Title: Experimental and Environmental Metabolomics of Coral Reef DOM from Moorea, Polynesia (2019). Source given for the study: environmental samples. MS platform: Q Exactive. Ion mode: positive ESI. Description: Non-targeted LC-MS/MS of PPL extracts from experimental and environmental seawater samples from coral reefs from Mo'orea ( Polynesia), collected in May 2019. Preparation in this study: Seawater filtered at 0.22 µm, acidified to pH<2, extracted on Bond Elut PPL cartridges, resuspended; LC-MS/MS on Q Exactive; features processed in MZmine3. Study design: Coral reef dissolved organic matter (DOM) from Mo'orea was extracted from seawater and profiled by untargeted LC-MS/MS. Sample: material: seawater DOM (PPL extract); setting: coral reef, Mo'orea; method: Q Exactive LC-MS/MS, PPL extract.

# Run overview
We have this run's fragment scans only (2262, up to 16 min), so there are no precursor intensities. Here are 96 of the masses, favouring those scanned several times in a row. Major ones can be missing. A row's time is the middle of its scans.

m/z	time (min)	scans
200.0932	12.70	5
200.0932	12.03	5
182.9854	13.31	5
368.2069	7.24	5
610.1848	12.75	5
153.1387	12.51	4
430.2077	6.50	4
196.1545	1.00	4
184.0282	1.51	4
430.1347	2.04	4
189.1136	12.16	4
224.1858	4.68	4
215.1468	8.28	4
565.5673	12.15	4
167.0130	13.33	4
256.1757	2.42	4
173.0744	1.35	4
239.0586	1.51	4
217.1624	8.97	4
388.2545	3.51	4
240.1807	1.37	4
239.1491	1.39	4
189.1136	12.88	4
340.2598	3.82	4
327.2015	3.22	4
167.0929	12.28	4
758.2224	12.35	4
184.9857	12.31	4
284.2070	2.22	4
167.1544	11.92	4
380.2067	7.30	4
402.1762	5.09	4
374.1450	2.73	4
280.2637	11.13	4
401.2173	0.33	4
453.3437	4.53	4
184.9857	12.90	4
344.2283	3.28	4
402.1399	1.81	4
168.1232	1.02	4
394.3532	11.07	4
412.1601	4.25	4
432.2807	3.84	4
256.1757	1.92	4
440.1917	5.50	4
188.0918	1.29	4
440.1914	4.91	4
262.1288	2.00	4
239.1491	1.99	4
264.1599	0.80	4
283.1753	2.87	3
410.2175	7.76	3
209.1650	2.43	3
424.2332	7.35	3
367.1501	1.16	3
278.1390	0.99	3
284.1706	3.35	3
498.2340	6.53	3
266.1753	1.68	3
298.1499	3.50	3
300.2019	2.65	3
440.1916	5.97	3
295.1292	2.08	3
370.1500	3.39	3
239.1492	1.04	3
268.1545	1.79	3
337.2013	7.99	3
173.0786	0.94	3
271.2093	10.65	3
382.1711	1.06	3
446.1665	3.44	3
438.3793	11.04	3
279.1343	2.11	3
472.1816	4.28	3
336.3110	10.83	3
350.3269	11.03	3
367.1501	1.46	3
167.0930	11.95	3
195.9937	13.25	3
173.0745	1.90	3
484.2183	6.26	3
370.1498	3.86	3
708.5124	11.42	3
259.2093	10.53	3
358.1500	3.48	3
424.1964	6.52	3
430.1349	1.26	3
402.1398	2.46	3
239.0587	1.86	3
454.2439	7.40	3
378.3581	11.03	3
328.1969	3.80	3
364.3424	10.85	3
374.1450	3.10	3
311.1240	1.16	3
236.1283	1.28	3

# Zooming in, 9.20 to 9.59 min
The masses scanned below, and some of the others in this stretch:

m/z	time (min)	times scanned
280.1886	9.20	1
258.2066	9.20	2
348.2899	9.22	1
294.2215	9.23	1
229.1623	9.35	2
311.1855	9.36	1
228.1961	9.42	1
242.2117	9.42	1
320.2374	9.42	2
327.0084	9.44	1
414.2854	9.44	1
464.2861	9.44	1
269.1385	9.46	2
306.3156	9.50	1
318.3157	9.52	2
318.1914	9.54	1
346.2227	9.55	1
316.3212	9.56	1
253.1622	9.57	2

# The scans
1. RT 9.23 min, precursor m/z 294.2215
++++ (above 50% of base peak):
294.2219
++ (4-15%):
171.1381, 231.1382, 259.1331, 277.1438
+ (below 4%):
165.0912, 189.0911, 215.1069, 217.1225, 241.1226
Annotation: No annotation.

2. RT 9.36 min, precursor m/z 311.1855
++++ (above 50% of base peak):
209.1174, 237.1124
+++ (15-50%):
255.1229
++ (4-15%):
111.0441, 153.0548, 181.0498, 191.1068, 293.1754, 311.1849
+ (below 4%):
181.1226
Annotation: Precursor loses C4H8 to 255.1229. Assigned ions: 237.1124 C13H17O4+, 209.1174 C12H17O3+. Likely formula C17H26O5 ([M+H]+, ion C17H27O5+). Confidence 0.83.

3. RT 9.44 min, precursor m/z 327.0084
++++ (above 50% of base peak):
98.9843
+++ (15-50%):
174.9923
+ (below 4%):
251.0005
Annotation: Tentative composition C9H19Cl3O4P+. Confidence 0.80.
Ranked candidates for C9H18Cl3O4P [M+H]+: Tris(2-chloropropyl) phosphate, CC(Cl)COP(=O)(OCC(C)Cl)OCC(C)Cl 39% | Tris(1-chloro-2-propyl)phosphate, CC(CCl)OP(=O)(OC(C)CCl)OC(C)CCl 17% | bis(1-chloropropan-2-yl) 2-chloropropyl phosphate, CC(Cl)COP(=O)(OC(C)CCl)OC(C)CCl 6% | 1-chloropropan-2-yl bis(2-chloropropyl) phosphate, CC(Cl)COP(=O)(OCC(C)Cl)OC(C)CCl 4% | Tris(3-chloropropyl) phosphate, O=P(OCCCCl)(OCCCCl)OCCCCl 4% | none of these 30%

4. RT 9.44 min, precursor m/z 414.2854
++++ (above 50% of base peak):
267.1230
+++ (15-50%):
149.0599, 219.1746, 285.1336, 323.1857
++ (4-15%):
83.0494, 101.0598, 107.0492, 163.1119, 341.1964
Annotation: Ion formula C22H40NO6+; adduct and structure open. Much of the strong signal is not assigned to this ion.

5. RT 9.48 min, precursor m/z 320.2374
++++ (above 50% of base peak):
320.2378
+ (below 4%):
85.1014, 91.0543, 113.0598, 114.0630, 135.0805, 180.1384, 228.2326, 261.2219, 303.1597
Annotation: By mass alone: 113.0598 C6H9O2+, 91.0543 C7H7+, 85.1014 C6H13+. Possible markers: 91.0543 (benzyl or tropylium).

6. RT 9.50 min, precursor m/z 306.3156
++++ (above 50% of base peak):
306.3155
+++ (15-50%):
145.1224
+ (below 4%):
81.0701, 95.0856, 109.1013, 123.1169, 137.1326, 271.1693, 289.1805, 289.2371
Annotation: By mass alone: 123.1169 C9H15+, 109.1013 C8H13+, 95.0856 C7H11+, 81.0701 C6H9+.

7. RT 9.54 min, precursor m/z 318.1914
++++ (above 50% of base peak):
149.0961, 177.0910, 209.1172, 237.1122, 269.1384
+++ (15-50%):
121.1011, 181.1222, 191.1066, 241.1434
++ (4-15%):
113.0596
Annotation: Peaks explained: 269.1384 C14H21O5+, 241.1434 C13H21O4+, 237.1122 C13H17O4+, 209.1172 C12H17O3+, 149.0961 C10H13O+, 121.1011 C9H13+. Likely formula C15H24O6 ([M+NH4]+, ion C15H28NO6+). Confidence 1.00.

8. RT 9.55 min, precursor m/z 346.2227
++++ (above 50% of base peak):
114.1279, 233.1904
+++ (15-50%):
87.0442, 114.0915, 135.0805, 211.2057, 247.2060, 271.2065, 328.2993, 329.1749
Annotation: Assigned ions: 233.1904 C16H25O+, 211.2057 C14H27O+, 87.0442 C4H7O2+. Tentative composition C17H32NO6+. Confidence 0.88.

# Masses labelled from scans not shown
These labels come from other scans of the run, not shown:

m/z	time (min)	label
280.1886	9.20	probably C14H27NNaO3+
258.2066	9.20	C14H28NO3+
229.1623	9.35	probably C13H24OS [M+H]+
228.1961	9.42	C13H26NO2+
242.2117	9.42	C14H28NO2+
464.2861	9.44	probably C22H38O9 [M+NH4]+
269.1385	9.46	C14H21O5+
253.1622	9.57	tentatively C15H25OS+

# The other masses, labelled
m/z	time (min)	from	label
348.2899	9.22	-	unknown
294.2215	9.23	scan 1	unknown
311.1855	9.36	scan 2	probably C17H26O5 [M+H]+
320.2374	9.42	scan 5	unknown
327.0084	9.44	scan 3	tentatively C9H19Cl3O4P+
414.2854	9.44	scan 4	probably C22H40NO6+ (the spectrum may be mixed)
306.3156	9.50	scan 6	unknown
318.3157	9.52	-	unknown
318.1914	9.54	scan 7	probably C15H24O6 [M+NH4]+
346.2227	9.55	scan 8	tentatively C17H32NO6+
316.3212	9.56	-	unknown